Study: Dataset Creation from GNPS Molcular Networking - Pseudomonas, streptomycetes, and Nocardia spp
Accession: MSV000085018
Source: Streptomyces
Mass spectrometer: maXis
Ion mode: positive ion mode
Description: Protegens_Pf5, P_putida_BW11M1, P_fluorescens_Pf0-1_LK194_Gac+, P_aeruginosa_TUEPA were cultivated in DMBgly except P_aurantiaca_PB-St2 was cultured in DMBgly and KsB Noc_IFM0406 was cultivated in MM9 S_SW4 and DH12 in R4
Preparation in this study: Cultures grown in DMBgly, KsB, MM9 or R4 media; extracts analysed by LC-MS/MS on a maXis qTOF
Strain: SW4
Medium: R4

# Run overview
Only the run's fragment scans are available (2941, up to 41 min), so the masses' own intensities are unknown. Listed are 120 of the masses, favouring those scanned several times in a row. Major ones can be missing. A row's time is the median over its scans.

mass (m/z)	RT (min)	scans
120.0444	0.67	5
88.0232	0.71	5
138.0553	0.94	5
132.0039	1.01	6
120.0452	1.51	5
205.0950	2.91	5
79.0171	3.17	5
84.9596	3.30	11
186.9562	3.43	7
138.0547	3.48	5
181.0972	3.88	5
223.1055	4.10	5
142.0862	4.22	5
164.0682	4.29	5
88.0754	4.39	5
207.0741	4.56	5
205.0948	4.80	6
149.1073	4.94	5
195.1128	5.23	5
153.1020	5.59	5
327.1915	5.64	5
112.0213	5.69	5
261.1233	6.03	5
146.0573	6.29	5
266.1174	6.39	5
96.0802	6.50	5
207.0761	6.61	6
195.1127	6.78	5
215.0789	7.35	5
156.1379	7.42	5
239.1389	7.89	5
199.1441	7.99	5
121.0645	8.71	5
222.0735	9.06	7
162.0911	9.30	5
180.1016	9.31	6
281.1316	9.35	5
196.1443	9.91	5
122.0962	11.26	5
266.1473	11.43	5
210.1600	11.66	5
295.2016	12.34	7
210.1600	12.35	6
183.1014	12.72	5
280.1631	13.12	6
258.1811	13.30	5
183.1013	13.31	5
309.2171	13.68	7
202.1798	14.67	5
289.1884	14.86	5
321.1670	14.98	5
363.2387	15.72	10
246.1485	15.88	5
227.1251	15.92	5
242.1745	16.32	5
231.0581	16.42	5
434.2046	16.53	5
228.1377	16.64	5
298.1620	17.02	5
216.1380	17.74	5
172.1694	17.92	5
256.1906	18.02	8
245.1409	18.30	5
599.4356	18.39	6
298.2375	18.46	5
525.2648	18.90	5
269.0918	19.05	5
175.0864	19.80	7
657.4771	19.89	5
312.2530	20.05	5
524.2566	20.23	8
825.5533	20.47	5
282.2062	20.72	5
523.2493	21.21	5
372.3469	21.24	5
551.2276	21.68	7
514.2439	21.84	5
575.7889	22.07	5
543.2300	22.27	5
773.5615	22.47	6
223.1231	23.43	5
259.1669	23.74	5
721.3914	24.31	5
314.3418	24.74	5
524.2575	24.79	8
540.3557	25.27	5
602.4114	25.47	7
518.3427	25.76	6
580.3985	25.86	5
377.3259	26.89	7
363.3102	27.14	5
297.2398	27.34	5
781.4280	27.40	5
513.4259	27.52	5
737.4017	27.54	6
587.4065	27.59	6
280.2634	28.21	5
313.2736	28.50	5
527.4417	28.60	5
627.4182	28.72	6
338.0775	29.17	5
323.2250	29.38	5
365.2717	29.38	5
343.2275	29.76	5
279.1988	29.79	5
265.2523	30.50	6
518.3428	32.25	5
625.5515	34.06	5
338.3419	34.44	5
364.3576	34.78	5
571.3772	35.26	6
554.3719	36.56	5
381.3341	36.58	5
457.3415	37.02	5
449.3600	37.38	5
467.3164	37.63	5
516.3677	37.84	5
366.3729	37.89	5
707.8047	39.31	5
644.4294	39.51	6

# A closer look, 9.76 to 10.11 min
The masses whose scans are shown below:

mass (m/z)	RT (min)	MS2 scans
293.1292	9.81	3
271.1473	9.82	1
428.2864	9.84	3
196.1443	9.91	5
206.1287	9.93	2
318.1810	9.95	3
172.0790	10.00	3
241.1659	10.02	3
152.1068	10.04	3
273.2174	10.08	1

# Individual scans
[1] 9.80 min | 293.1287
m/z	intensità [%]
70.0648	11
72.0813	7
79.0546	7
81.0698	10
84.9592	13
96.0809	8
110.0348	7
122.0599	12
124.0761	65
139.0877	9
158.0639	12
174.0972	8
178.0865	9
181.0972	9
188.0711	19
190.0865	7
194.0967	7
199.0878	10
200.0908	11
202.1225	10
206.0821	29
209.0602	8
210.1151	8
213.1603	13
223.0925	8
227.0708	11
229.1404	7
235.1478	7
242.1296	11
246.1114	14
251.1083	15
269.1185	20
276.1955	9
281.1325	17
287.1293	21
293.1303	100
Fragments with one fitting formula: 124.0761 C7H10NO+, 122.0599 C7H8NO+, 96.0809 C6H10N+, 81.0698 C6H9+, 79.0546 C6H7+, 72.0813 C4H10N+, 70.0648 C4H8N+.

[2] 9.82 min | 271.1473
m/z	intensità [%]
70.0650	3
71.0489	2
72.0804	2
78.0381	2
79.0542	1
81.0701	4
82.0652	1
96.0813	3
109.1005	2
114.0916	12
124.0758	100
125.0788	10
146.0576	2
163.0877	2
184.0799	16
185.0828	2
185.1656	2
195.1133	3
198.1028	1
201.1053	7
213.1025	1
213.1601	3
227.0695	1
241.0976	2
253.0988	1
Ranked ion formulas (unconfirmed): C13H23N2O2S+, score 0.62. The first would be C13H22N2O2S as [M+H]+. Under C13H23N2O2S+: peaks explained: 201.1053 C9H17N2OS+, 184.0799 C9H14NOS+, 124.0758 C7H10NO+, 114.0916 C6H12NO+.

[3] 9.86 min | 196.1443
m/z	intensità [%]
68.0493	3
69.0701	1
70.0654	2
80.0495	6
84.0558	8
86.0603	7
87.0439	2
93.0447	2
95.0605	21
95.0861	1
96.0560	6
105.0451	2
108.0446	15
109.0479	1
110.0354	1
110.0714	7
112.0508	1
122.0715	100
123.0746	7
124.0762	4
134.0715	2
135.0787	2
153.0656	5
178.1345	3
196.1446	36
The ion is C10H18N3O+. Likely class: Organooxygen compounds.
Fragment ions:
196.1446 C10H18N3O+ (precursor)
122.0715 C6H8N3+ loss of C4H10O
110.0714 C5H8N3+ loss of C5H10O
108.0446 C6H6NO+ loss of C4H12N2
96.0560 C4H6N3+
95.0605 C5H7N2+
86.0603 C4H8NO+
84.0558 C3H6N3+
80.0495 C5H6N+

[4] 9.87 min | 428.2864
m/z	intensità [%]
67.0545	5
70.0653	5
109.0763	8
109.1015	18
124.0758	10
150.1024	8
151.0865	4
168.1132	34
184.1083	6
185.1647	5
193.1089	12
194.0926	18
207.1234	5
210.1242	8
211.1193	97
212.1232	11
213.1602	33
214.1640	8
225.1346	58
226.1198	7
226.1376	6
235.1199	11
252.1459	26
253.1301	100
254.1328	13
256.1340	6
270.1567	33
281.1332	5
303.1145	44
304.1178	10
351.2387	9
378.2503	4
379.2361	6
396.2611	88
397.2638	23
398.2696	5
Likely formula C20H37N5O5 ([M+H]+, ion C20H38N5O5+).
Fragment ions:
396.2611 C19H34N5O4+ loss of CH4O
378.2503 C19H32N5O3+
351.2387 C18H31N4O3+ loss of C2H7NO2
270.1567 C11H20N5O3+
253.1301 C11H17N4O3+
252.1459 C11H18N5O2+
235.1199 C11H15N4O2+
226.1198 C10H16N3O3+
225.1346 C10H17N4O2+
213.1602 C11H21N2O2+
211.1193 C9H15N4O2+
210.1242 C10H16N3O2+
194.0926 C9H12N3O2+
193.1089 C9H13N4O+
185.1647 C10H21N2O+
184.1083 C8H14N3O2+
168.1132 C8H14N3O+
151.0865 C8H11N2O+
150.1024 C8H12N3+
124.0758 C7H10NO+
109.1015 C8H13+
109.0763 C6H9N2+
70.0653 C4H8N+
67.0545 C5H7+

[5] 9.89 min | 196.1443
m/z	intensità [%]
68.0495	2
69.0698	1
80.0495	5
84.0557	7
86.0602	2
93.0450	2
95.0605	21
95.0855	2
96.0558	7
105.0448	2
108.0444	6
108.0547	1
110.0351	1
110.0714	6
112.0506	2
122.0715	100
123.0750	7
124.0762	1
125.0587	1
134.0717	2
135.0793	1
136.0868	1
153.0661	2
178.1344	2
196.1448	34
The ion is C10H18N3O+. Likely class: Organooxygen compounds.
Fragment ions:
196.1448 C10H18N3O+ (precursor)
122.0715 C6H8N3+ loss of C4H10O
110.0714 C5H8N3+ loss of C5H10O
108.0444 C6H6NO+ loss of C4H12N2
96.0558 C4H6N3+
95.0605 C5H7N2+
84.0557 C3H6N3+
80.0495 C5H6N+

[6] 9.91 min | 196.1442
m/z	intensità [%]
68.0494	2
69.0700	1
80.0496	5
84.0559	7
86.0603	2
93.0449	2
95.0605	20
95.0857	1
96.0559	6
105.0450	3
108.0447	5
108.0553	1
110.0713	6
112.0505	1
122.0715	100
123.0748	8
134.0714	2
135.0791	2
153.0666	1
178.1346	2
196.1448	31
The ion is C10H18N3O+. Likely class: Organooxygen compounds.
Fragment ions:
196.1448 C10H18N3O+ (precursor)
122.0715 C6H8N3+ loss of C4H10O
110.0713 C5H8N3+ loss of C5H10O
108.0447 C6H6NO+ loss of C4H12N2
96.0559 C4H6N3+
95.0605 C5H7N2+
84.0559 C3H6N3+
80.0496 C5H6N+

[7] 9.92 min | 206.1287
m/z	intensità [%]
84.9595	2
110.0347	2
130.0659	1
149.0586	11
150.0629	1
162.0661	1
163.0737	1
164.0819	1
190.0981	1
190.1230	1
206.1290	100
Likely formula C11H15N3O ([M+H]+, ion C11H16N3O+).
Fragment ions:
206.1290 C11H16N3O+ (precursor)
190.0981 C10H12N3O+ loss of CH4
164.0819 C8H10N3O+ loss of C3H6
162.0661 C8H8N3O+ loss of C3H8
149.0586 C7H7N3O+•
130.0659 C9H8N+ loss of C2H8N2O
110.0347 C4H4N3O+ loss of C7H12

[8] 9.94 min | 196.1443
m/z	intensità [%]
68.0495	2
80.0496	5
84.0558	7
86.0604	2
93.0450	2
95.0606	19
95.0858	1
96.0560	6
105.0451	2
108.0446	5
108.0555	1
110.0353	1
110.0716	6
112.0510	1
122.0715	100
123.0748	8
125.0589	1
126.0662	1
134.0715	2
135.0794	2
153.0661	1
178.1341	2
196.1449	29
The ion is C10H18N3O+. Likely class: Organooxygen compounds.
Fragment ions:
196.1449 C10H18N3O+ (precursor)
122.0715 C6H8N3+ loss of C4H10O
110.0716 C5H8N3+ loss of C5H10O
108.0446 C6H6NO+ loss of C4H12N2
96.0560 C4H6N3+
95.0606 C5H7N2+
84.0558 C3H6N3+
80.0496 C5H6N+

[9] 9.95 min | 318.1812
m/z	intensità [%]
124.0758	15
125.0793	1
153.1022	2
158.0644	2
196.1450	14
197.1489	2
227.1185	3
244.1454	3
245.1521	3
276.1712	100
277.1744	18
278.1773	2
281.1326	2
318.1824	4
Likely formula C17H23N3O3 ([M+H]+, ion C17H24N3O3+).
Fragment ions:
318.1824 C17H24N3O3+ (precursor)
276.1712 C15H22N3O2+ loss of C2H2O
196.1450 C10H18N3O+
124.0758 C7H10NO+

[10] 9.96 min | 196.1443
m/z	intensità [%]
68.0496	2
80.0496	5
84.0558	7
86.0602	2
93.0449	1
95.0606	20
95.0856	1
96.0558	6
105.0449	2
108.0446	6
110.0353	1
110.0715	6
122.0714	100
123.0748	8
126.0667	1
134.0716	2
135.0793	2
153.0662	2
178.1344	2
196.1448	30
The ion is C10H18N3O+. Likely class: Organooxygen compounds.
Fragment ions:
196.1448 C10H18N3O+ (precursor)
122.0714 C6H8N3+ loss of C4H10O
110.0715 C5H8N3+ loss of C5H10O
108.0446 C6H6NO+ loss of C4H12N2
96.0558 C4H6N3+
95.0606 C5H7N2+
84.0558 C3H6N3+
80.0496 C5H6N+

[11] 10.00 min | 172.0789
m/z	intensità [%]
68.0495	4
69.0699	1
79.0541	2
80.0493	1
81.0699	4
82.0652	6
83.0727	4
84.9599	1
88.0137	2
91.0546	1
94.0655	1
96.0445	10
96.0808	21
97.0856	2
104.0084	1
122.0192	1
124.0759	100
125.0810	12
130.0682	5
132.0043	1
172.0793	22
Likely formula C8H13NOS ([M+H]+, ion C8H14NOS+).
Fragment ions:
172.0793 C8H14NOS+ (precursor)
130.0682 C6H12NS+ loss of C2H2O
124.0759 C7H10NO+ loss of CH4S
96.0808 C6H10N+ loss of C2H4OS
96.0445 C5H6NO+ loss of C3H8S
82.0652 C5H8N+ loss of C3H6OS

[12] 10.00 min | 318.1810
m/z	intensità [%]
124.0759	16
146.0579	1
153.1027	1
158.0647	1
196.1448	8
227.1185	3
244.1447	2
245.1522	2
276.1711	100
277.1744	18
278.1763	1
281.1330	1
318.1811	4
Likely formula C17H23N3O3 ([M+H]+, ion C17H24N3O3+).
Fragment ions:
318.1811 C17H24N3O3+ (precursor)
276.1711 C15H22N3O2+ loss of C2H2O
196.1448 C10H18N3O+
124.0759 C7H10NO+

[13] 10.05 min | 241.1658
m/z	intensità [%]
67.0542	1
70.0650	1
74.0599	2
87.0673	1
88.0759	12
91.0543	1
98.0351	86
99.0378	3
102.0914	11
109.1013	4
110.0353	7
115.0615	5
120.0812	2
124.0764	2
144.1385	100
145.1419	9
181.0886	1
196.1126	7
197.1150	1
Ranked ion formulas (unconfirmed): C11H21N4O2+, score 0.76. Under C11H21N4O2+: assigned ions: 144.1385 C8H18NO+, 110.0353 C4H4N3O+, 102.0914 C5H12NO+, 98.0351 C3H4N3O+, 88.0759 C4H10NO+.

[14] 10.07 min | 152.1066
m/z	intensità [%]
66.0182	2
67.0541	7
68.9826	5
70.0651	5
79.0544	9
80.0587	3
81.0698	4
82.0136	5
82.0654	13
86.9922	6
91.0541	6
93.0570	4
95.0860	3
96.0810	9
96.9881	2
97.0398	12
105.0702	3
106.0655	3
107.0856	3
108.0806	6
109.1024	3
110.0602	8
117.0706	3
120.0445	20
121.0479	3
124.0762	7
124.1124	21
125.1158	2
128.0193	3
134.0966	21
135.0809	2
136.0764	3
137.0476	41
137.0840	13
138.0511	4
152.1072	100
Likely formula C9H13NO ([M+H]+, ion C9H14NO+).
Fragment ions:
152.1072 C9H14NO+ (precursor)
137.0840 C8H11NO+•
136.0764 C8H10NO+ loss of CH4
135.0809 C9H11O+ loss of NH3
134.0966 C9H12N+ loss of H2O
124.1124 C8H14N+ loss of CO
124.0762 C7H10NO+ loss of C2H4
117.0706 C9H9+ loss of H2O + NH3
110.0602 C6H8NO+ loss of C3H6
108.0806 C7H10N+ loss of C2H4O
107.0856 C8H11+ loss of CH3NO
106.0655 C7H8N+ loss of C2H6O
105.0702 C8H9+ loss of CH5NO
96.0810 C6H10N+ loss of C3H4O
95.0860 C7H11+ loss of C2H3NO
91.0541 C7H7+ loss of C2H7NO
82.0654 C5H8N+ loss of C4H6O
81.0698 C6H9+ loss of C3H5NO
79.0544 C6H7+ loss of C3H7NO
70.0651 C4H8N+ loss of C5H6O
67.0541 C5H7+ loss of C4H7NO

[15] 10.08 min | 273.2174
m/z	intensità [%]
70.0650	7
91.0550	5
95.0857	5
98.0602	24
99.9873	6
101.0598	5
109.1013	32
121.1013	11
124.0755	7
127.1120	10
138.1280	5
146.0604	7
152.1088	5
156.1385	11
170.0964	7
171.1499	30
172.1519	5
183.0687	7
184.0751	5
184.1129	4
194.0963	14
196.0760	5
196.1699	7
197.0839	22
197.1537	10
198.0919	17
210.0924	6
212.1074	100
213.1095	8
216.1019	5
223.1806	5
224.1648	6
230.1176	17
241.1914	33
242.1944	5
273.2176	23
Precursor loses CH4O to 241.1914. Fragments with one fitting formula: 171.1499 C9H19N2O+, 156.1385 C9H18NO+, 138.1280 C9H16N+, 127.1120 C8H15O+, 121.1013 C9H13+, 109.1013 C8H13+, 101.0598 C5H9O2+, 98.0602 C5H8NO+, 70.0650 C4H8N+.

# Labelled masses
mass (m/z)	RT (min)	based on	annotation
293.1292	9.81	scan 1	unlabelled
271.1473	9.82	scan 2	unlabelled
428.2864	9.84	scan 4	probably C20H37N5O5 [M+H]+
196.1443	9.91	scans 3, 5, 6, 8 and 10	C10H18N3O+
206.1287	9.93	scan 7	probably C11H15N3O [M+H]+
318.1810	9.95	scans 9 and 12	probably C17H23N3O3 [M+H]+
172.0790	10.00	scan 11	probably C8H13NOS [M+H]+
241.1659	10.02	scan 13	unlabelled
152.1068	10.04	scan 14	probably C9H13NO [M+H]+
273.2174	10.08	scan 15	unlabelled